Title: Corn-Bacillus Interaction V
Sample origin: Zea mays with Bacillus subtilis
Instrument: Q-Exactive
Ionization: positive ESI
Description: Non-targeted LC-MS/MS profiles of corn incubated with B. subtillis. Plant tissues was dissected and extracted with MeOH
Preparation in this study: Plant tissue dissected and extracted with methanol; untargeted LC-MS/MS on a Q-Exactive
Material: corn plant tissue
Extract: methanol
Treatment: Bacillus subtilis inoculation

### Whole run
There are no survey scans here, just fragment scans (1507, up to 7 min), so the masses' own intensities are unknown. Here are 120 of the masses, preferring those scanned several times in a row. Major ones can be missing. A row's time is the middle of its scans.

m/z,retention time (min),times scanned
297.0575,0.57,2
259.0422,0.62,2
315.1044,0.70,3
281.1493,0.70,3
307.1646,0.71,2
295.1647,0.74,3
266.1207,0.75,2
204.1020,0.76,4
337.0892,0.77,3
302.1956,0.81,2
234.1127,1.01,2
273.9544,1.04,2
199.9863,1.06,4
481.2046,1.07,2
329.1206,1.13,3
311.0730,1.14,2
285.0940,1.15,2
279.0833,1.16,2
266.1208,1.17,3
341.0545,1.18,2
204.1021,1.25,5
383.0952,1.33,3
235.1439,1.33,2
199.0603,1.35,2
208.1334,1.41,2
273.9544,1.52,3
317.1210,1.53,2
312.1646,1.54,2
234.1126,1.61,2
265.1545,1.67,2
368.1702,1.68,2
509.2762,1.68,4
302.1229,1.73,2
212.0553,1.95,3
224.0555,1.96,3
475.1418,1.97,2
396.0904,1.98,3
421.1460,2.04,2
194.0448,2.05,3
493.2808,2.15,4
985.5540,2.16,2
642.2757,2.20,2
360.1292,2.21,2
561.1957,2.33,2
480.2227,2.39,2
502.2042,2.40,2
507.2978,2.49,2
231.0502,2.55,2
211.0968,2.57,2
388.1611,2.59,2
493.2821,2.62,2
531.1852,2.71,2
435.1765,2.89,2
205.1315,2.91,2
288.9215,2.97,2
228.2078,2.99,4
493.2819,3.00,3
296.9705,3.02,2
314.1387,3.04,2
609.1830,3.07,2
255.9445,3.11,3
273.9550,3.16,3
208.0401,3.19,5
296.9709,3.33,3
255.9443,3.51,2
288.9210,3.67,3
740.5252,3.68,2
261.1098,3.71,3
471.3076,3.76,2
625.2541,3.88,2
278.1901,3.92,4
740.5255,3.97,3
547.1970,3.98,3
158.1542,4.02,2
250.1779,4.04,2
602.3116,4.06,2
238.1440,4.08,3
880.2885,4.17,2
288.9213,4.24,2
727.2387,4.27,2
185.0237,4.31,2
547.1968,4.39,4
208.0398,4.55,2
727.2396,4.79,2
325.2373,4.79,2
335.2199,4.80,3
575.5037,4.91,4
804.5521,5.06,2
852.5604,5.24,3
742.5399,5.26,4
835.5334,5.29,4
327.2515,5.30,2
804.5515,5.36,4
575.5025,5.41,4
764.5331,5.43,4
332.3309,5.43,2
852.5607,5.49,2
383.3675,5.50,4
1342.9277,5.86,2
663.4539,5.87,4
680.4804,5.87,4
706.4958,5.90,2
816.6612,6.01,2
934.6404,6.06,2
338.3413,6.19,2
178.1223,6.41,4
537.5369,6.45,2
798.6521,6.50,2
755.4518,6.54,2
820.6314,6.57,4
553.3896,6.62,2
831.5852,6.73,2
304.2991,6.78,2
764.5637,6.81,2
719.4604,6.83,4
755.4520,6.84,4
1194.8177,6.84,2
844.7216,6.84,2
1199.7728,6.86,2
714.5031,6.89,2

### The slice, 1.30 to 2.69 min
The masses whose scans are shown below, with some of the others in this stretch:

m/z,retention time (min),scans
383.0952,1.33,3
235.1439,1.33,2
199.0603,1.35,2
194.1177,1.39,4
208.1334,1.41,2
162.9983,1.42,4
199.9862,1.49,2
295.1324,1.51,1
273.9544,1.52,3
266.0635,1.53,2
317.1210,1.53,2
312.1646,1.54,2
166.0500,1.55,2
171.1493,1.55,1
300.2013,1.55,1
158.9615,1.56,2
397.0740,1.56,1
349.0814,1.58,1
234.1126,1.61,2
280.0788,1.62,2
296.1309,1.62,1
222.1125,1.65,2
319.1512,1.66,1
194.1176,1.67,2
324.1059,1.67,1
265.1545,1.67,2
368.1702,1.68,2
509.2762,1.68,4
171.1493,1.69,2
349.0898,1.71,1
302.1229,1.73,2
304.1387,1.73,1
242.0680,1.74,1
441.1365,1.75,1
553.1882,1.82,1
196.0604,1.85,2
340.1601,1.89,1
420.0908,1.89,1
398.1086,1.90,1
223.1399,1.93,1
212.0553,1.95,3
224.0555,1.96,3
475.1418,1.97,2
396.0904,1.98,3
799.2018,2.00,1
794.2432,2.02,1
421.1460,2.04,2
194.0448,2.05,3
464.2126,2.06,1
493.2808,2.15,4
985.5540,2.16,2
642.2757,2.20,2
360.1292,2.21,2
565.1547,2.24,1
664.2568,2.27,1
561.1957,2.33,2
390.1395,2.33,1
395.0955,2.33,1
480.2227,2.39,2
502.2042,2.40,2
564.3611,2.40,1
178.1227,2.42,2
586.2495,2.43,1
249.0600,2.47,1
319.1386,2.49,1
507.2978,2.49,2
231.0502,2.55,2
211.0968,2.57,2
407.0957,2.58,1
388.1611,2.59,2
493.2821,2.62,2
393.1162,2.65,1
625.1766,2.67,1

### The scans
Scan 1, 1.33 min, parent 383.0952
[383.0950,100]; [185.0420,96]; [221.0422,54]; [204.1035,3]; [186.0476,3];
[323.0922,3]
Likely formula C15H20O10 ([M+Na]+, ion C15H20NaO10+).
Structure candidates for C15H20O10 [M+Na]+, most likely first: Benzoic acid + 1O, 2MeO, O-Hex, COc1cc(C(=O)OC2OC(CO)C(O)C(O)C2O)cc(OC)c1O: 0.07 | Glucosyringic acid, COc1cc(C(=O)O)cc(OC)c1OC1OC(CO)C(O)C(O)C1O: 0.06 | other: 0.87
Peak formulas, by exact mass: m/z 185.0420 C6H10NaO5+ | m/z 221.0422 C9H10NaO5+ | m/z 383.0950 precursor

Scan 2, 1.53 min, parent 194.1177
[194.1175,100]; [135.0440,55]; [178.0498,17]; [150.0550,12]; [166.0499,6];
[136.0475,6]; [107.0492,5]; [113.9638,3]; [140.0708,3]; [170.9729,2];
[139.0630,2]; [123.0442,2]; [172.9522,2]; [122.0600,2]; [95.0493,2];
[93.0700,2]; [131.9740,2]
Likely formula C11H15NO2 ([M+H]+, ion C11H16NO2+).
Peak formulas, by exact mass: m/z 107.0492 C7H7O+ | m/z 135.0440 C8H7O2+ | m/z 140.0708 C7H10NO2+ | m/z 150.0550 C8H8NO2+ | m/z 194.1175 precursor

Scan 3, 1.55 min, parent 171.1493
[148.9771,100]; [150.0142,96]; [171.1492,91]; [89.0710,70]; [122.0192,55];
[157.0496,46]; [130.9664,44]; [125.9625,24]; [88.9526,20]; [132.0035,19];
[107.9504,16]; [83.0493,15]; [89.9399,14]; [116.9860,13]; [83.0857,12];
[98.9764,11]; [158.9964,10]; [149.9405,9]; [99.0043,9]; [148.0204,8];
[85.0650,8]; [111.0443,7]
Ion formula probably C9H19N2O+. Possibly formed in the source. Some main peaks are unassigned, so the spectrum may be mixed.

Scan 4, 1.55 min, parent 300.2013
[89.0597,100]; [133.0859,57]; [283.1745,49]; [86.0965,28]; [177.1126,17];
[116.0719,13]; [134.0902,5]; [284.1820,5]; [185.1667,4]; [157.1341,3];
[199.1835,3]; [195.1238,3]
Composition C12H30NO7+; not identified further. Likely class: Organooxygen compounds.
Peak formulas, by exact mass: m/z 89.0597 C4H9O2+ | m/z 133.0859 C6H13O3+ | m/z 283.1745 C12H27O7+

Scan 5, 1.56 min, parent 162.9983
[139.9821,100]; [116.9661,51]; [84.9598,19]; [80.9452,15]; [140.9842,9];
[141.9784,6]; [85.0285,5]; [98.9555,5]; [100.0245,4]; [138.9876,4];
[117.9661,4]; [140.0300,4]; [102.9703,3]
Reads as inorganic or metal-containing ion.

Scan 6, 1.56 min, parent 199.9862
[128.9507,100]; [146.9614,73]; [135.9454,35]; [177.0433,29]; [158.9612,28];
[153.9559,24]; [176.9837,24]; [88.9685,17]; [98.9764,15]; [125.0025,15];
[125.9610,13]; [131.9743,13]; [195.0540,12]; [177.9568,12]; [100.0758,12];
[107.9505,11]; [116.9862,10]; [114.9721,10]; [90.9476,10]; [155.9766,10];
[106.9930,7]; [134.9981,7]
Reads as inorganic or metal-containing ion.

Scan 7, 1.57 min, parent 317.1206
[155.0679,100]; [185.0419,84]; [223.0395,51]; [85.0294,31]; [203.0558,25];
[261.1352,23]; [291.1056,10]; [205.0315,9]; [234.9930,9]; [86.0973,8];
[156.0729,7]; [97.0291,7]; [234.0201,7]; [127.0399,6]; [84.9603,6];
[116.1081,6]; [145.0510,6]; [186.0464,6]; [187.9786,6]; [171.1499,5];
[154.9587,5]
Losses from the precursor: C6H10O5 to 155.0679. By mass alone: 145.0510 C7H5N4+, 97.0291 C5H5O2+.

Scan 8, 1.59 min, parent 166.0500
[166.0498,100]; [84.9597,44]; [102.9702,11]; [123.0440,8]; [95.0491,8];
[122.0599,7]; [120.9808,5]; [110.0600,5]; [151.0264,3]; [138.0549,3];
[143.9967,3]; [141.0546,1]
Composition C8H8NO3+; not identified further. Possibly formed in the source.

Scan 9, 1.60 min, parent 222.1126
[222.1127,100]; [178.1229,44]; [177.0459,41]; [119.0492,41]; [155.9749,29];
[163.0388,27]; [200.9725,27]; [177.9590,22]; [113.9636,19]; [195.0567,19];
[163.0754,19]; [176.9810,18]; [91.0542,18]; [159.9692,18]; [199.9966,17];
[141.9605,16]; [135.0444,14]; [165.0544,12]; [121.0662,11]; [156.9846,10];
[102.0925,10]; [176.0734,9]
Composition C12H16NO3+; not identified further.

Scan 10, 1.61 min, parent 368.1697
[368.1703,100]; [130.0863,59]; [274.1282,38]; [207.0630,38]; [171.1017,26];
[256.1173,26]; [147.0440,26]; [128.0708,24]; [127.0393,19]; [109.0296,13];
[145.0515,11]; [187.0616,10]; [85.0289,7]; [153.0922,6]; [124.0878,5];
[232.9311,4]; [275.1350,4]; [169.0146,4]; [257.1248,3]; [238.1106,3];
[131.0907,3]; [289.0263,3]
Ion formula probably C18H26NO7+. A better scan would help confirm this.
Peak formulas, by exact mass: m/z 85.0289 C4H5O2+ | m/z 127.0393 C6H7O3+ | m/z 128.0708 C6H10NO2+ | m/z 130.0863 C6H12NO2+ | m/z 145.0515 C9H7NO+• | m/z 147.0440 C9H7O2+ | m/z 171.1017 C9H15O3+ | m/z 256.1173 C12H18NO5+ | m/z 274.1282 C12H20NO6+ | m/z 368.1703 precursor

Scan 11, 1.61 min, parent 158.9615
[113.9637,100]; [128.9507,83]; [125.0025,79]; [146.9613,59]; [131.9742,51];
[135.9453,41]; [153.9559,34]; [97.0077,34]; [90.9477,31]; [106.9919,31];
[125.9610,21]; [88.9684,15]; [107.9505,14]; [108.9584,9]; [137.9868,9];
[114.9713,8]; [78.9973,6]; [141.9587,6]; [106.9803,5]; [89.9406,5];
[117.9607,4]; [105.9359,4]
Reads as salt cluster ion.

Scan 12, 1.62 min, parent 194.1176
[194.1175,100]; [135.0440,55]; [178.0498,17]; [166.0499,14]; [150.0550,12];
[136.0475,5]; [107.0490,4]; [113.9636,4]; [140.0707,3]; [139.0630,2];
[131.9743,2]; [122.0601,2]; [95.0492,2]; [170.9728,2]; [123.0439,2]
Likely formula C11H15NO2 ([M+H]+, ion C11H16NO2+).
Peak formulas, by exact mass: m/z 107.0490 C7H7O+ | m/z 135.0440 C8H7O2+ | m/z 140.0707 C7H10NO2+ | m/z 150.0550 C8H8NO2+ | m/z 194.1175 precursor

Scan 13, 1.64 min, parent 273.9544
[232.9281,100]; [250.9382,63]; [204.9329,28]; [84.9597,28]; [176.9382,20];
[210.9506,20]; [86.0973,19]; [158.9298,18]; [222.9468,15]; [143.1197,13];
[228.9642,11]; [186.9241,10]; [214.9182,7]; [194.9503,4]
Reads as inorganic or metal-containing ion.

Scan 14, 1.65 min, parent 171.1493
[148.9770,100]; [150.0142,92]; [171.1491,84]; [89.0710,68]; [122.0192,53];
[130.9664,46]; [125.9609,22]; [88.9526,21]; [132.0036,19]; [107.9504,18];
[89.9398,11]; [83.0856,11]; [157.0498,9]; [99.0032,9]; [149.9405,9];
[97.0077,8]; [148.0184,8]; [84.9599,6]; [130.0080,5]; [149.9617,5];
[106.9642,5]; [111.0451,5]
Ion formula probably C9H19N2O+. The call may need more than this one scan. Some main peaks are unassigned, so the spectrum may be mixed.

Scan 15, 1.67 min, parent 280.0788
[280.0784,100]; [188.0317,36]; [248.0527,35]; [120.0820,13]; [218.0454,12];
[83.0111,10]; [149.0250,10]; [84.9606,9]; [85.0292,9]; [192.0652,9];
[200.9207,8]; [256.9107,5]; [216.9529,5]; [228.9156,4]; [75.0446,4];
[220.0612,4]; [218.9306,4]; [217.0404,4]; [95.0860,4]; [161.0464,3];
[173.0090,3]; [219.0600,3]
Ion formula probably C11H15NNaO6+. A better scan would help confirm this.
Peak formulas, by exact mass: m/z 75.0446 C3H7O2+ | m/z 83.0111 C2H4NaO2+ | m/z 85.0292 C4H5O2+ | m/z 95.0860 C7H11+ | m/z 173.0090 C6H5O6+ | m/z 188.0317 C8H7NNaO3+ | m/z 192.0652 C10H10NO3+ | m/z 220.0612 C11H10NO4+ | m/z 248.0527 C10H11NNaO5+ | m/z 280.0784 precursor

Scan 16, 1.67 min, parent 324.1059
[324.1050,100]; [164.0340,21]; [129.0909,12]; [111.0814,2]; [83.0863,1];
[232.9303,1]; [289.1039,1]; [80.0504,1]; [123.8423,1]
Likely formula C13H19NO7 ([M+Na]+, ion C13H19NNaO7+). Another ion of the same compound would help confirm this.
Peak formulas, by exact mass: m/z 80.0504 C5H6N+ | m/z 83.0863 C6H11+ | m/z 111.0814 C7H11O+ | m/z 129.0909 C7H13O2+ | m/z 164.0340 C8H6NO3+ | m/z 324.1050 precursor

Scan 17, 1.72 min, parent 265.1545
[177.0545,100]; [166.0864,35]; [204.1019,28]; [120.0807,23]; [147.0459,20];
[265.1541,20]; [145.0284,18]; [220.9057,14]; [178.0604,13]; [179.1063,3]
Likely formula C14H20N2O3 ([M+H]+, ion C14H21N2O3+).
Peak formulas, by exact mass: m/z 120.0807 C8H10N+ | m/z 145.0284 C9H5O2+ | m/z 166.0864 C9H12NO2+ | m/z 177.0545 C10H9O3+ | m/z 204.1019 C12H14NO2+ | m/z 265.1541 precursor

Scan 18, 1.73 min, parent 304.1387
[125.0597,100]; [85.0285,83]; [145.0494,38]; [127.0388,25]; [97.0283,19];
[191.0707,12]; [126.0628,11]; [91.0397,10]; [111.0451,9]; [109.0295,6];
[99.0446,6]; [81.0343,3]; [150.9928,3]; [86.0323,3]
Likely formula C13H18O7 ([M+NH4]+, ion C13H22NO7+). Likely class: Organooxygen compounds.
Structure candidates for C13H18O7 [M+NH4]+, most likely first: Guaiacol-beta-glucoside, COc1ccccc1OC1OC(CO)C(O)C(O)C1O: 0.31 | Methylarbutin, COc1ccc(OC2OC(CO)C(O)C(O)C2O)cc1: 0.14 | 2-methoxy-6-(2-methoxyphenoxy)oxane-3,4,5-triol, COc1ccccc1OC1OC(OC)C(O)C(O)C1O: 0.03 | other: 0.52
Peak formulas, by exact mass: m/z 85.0285 C4H5O2+ | m/z 91.0397 C3H7O3+ | m/z 97.0283 C5H5O2+ | m/z 99.0446 C5H7O2+ | m/z 125.0597 C7H9O2+ | m/z 127.0388 C6H7O3+ | m/z 145.0494 C6H9O4+ | m/z 191.0707 C11H11O3+

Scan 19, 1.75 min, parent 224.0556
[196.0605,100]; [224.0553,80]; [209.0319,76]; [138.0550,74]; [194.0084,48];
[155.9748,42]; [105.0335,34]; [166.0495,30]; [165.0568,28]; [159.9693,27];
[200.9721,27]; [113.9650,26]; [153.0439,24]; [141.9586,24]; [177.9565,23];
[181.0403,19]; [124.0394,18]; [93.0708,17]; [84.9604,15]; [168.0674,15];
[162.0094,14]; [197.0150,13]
Composition C10H10NO5+; not identified further. A better scan would help confirm this.
Peak formulas, by exact mass: m/z 93.0708 C7H9+ | m/z 105.0335 C7H5O+ | m/z 124.0394 C6H6NO2+ | m/z 138.0550 C7H8NO2+ | m/z 166.0495 C8H8NO3+ | m/z 196.0605 C9H10NO4+ | m/z 209.0319 C9H7NO5+• | m/z 224.0553 precursor

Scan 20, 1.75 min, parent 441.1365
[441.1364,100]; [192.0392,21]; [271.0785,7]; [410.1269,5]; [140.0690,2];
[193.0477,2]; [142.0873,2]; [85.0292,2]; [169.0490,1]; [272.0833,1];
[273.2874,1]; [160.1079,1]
Likely formula C18H26O11 ([M+Na]+, ion C18H26NaO11+).
Peak formulas, by exact mass: m/z 85.0292 C4H5O2+ | m/z 169.0490 C8H9O4+ | m/z 192.0392 C8H9NaO4+• | m/z 193.0477 C8H10NaO4+ | m/z 271.0785 C10H16NaO7+ | m/z 441.1364 precursor

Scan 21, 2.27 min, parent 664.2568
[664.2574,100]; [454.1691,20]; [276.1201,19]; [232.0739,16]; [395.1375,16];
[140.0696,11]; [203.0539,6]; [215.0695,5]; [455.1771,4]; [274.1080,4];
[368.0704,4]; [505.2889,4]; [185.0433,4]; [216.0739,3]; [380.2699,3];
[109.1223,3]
Composition C30H43NNaO14+; not identified further. Another ion of the same compound would help confirm this.
Peak formulas, by exact mass: m/z 140.0696 C7H10NO2+ | m/z 215.0695 C13H11O3+ | m/z 232.0739 C14H11NNaO+ | m/z 274.1080 C15H16NO4+ | m/z 276.1201 C13H19NNaO4+ | m/z 368.0704 C14H17NaO10+• | m/z 455.1771 C18H31O13+ | m/z 664.2574 precursor

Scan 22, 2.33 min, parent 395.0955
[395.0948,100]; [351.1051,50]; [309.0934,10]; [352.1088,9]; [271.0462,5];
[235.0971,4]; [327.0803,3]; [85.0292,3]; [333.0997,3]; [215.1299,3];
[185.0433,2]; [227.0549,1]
Likely formula C16H20O10 ([M+Na]+, ion C16H20NaO10+).
Structure candidates for C16H20O10 [M+Na]+, most likely first: COc1ccc(OC2OC(COC(=O)CC(=O)O)C(O)C(O)C2O)cc1 (in silico): 0.16 | other: 0.84
Peak formulas, by exact mass: m/z 85.0292 C4H5O2+ | m/z 235.0971 C13H15O4+ | m/z 309.0934 C13H18NaO7+ | m/z 351.1051 C15H20NaO8+ | m/z 395.0948 precursor

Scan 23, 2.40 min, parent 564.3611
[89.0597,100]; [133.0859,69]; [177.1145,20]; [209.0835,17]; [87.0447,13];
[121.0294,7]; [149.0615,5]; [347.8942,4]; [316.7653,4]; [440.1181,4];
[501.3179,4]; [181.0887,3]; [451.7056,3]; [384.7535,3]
Composition C24H54NO13+; not identified further. Likely class: Organooxygen compounds.
Peak formulas, by exact mass: m/z 87.0447 C4H7O2+ | m/z 89.0597 C4H9O2+ | m/z 121.0294 C7H5O2+ | m/z 133.0859 C6H13O3+ | m/z 177.1145 C11H15NO+• | m/z 209.0835 C14H11NO+•

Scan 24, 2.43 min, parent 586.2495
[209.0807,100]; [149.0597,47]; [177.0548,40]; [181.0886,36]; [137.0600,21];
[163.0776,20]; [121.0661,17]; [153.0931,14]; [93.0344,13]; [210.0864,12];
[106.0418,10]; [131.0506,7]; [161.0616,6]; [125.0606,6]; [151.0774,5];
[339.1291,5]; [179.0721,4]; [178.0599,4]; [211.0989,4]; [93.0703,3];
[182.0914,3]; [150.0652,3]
Composition C27H40NO13+; not identified further.
Peak formulas, by exact mass: m/z 93.0344 C6H5O+ | m/z 125.0606 C7H9O2+ | m/z 137.0600 C8H9O2+ | m/z 149.0597 C9H9O2+ | m/z 177.0548 C10H9O3+ | m/z 181.0886 C13H11N+• | m/z 209.0807 C11H13O4+ | m/z 339.1291 C13H23O10+

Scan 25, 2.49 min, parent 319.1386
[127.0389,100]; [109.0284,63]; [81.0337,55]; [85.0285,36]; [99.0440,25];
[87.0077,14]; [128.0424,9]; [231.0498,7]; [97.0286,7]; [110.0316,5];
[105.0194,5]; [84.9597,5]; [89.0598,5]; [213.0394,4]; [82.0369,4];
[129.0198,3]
Composition C14H23O8+; not identified further.
Peak formulas, by exact mass: m/z 81.0337 C5H5O+ | m/z 85.0285 C4H5O2+ | m/z 87.0077 C3H3O3+ | m/z 89.0598 C4H9O2+ | m/z 97.0286 C5H5O2+ | m/z 99.0440 C5H7O2+ | m/z 109.0284 C6H5O2+ | m/z 127.0389 C6H7O3+ | m/z 231.0498 C9H11O7+

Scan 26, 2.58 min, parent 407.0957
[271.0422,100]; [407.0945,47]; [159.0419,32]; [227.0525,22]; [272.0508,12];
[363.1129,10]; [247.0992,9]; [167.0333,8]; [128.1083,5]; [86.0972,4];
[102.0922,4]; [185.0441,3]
Likely formula C17H20O10 ([M+Na]+, ion C17H20NaO10+).
Peak formulas, by exact mass: m/z 159.0419 C8H8NaO2+ | m/z 167.0333 C8H7O4+ | m/z 227.0525 C8H12NaO6+ | m/z 271.0422 C9H12NaO8+ | m/z 407.0945 precursor

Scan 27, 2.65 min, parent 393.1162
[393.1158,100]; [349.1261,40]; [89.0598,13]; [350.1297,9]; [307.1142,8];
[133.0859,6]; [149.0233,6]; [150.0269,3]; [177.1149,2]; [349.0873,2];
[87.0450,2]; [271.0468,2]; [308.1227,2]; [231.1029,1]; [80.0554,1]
Likely formula C17H22O9 ([M+Na]+, ion C17H22NaO9+).
Structure candidates for C17H22O9 [M+Na]+, most likely first: O=C(O)CC(=O)OCC1OC(OCCc2ccccc2)C(O)C(O)C1O (in silico): 0.19 | other: 0.81
Peak formulas, by exact mass: m/z 87.0450 C4H7O2+ | m/z 89.0598 C4H9O2+ | m/z 133.0859 C6H13O3+ | m/z 149.0233 C8H5O3+ | m/z 307.1142 C14H20NaO6+ | m/z 349.1261 C16H22NaO7+ | m/z 393.1158 precursor

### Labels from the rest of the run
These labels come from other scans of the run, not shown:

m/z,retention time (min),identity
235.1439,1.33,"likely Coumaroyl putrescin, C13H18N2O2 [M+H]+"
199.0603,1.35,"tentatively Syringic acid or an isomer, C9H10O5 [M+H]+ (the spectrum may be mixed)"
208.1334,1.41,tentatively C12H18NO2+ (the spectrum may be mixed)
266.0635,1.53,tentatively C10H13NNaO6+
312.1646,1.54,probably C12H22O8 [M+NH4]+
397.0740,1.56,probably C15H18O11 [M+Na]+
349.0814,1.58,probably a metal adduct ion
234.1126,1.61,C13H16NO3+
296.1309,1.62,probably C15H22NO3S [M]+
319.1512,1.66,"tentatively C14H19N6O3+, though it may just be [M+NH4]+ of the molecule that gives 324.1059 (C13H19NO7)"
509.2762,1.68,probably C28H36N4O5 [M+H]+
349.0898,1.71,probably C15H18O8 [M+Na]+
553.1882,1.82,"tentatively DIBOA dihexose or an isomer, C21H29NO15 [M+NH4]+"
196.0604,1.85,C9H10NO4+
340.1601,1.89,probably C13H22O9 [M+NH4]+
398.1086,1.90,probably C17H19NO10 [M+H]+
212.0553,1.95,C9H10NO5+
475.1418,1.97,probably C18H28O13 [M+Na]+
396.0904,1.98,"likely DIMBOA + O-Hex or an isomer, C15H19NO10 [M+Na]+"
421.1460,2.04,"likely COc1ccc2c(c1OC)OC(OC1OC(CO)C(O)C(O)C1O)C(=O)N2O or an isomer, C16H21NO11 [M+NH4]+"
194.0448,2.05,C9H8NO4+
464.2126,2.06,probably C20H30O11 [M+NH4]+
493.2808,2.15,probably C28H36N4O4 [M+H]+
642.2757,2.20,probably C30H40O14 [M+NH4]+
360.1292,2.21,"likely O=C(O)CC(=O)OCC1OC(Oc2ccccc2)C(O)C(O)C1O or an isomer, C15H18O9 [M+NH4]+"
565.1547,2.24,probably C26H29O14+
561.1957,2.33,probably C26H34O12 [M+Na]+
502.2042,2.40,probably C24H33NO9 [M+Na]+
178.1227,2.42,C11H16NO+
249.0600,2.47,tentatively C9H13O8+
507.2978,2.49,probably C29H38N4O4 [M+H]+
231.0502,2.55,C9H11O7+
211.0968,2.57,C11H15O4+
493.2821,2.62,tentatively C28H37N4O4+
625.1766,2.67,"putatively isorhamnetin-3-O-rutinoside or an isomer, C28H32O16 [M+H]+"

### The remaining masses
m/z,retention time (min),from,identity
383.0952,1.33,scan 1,probably C15H20O10 [M+Na]+
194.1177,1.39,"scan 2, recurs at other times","probably C11H15NO2 [M+H]+ (perhaps background, or a peak's tail)"
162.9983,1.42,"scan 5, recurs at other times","probably an inorganic or metal-containing ion (perhaps background, or a peak's tail)"
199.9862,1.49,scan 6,probably an inorganic or metal-containing ion
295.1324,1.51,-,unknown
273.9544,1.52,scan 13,probably an inorganic or metal-containing ion
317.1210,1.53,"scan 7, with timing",probably [M+Na]+ of the molecule that gives 312.1646 (C12H22O8)
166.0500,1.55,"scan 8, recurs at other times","probably C8H8NO3+ (perhaps background, or a peak's tail)"
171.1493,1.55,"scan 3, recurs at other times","tentatively C9H19N2O+ (the spectrum may be mixed) (perhaps background, or a peak's tail)"
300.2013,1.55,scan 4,C12H30NO7+
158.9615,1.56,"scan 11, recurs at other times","probably a salt cluster ion (perhaps background, or a peak's tail)"
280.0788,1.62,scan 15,tentatively C11H15NNaO6+
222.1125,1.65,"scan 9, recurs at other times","probably C12H16NO3+ (perhaps background, or a peak's tail)"
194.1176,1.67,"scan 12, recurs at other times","probably C11H15NO2 [M+H]+ (perhaps background, or a peak's tail)"
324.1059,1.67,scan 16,probably C13H19NO7 [M+Na]+
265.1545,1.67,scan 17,probably C14H20N2O3 [M+H]+
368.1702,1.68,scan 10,tentatively C18H26NO7+
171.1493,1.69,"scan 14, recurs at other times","tentatively C9H19N2O+ (the spectrum may be mixed) (perhaps background, or a peak's tail)"
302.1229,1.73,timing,probably [M+H]+ of the molecule that gives 324.1059 (C13H19NO7)
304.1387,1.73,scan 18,probably C13H18O7 [M+NH4]+
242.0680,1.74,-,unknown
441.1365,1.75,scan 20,probably C18H26O11 [M+Na]+
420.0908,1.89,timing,probably [M+Na]+ of the molecule that gives 398.1086 (C17H19NO10)
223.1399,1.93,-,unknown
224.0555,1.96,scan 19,probably C10H10NO5+
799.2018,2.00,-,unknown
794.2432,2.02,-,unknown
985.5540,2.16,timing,probably [2M+H]+ of the molecule that gives 493.2808 (C28H36N4O4)
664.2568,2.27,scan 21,probably C30H43NNaO14+
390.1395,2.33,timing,probably [M+NH4]+ of the molecule that gives 395.0955 (C16H20O10)
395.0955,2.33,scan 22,probably C16H20O10 [M+Na]+
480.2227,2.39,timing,probably [M+H]+ of the molecule that gives 502.2042 (C24H33NO9)
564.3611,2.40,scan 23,C24H54NO13+
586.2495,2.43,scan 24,C27H40NO13+
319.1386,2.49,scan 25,C14H23O8+
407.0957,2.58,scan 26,probably C17H20O10 [M+Na]+
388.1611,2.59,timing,probably [M+NH4]+ of the molecule that gives 393.1162 (C17H22O9)
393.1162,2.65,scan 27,probably C17H22O9 [M+Na]+

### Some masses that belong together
- At 1.54 min, 2 masses probably come from one molecule, C12H22O8: 312.1646 [M+NH4]+ and 317.1210 [M+Na]+.
- At 1.67 min, 2 masses probably come from one molecule, C13H19NO7: 324.1059 [M+Na]+ and 302.1229 [M+H]+.
- At 1.90 min, 2 masses probably come from one molecule, C17H19NO10: 398.1086 [M+H]+ and 420.0908 [M+Na]+.
- At 2.15 min, 2 masses probably come from one molecule, C28H36N4O4: 493.2808 [M+H]+ and 985.5540 [2M+H]+.
- At 2.33 min, 2 masses probably come from one molecule, C16H20O10: 395.0955 [M+Na]+ and 390.1395 [M+NH4]+.
- At 2.40 min, 2 masses probably come from one molecule, C24H33NO9: 502.2042 [M+Na]+ and 480.2227 [M+H]+.
- At 2.65 min, 2 masses probably come from one molecule, C17H22O9: 393.1162 [M+Na]+ and 388.1611 [M+NH4]+.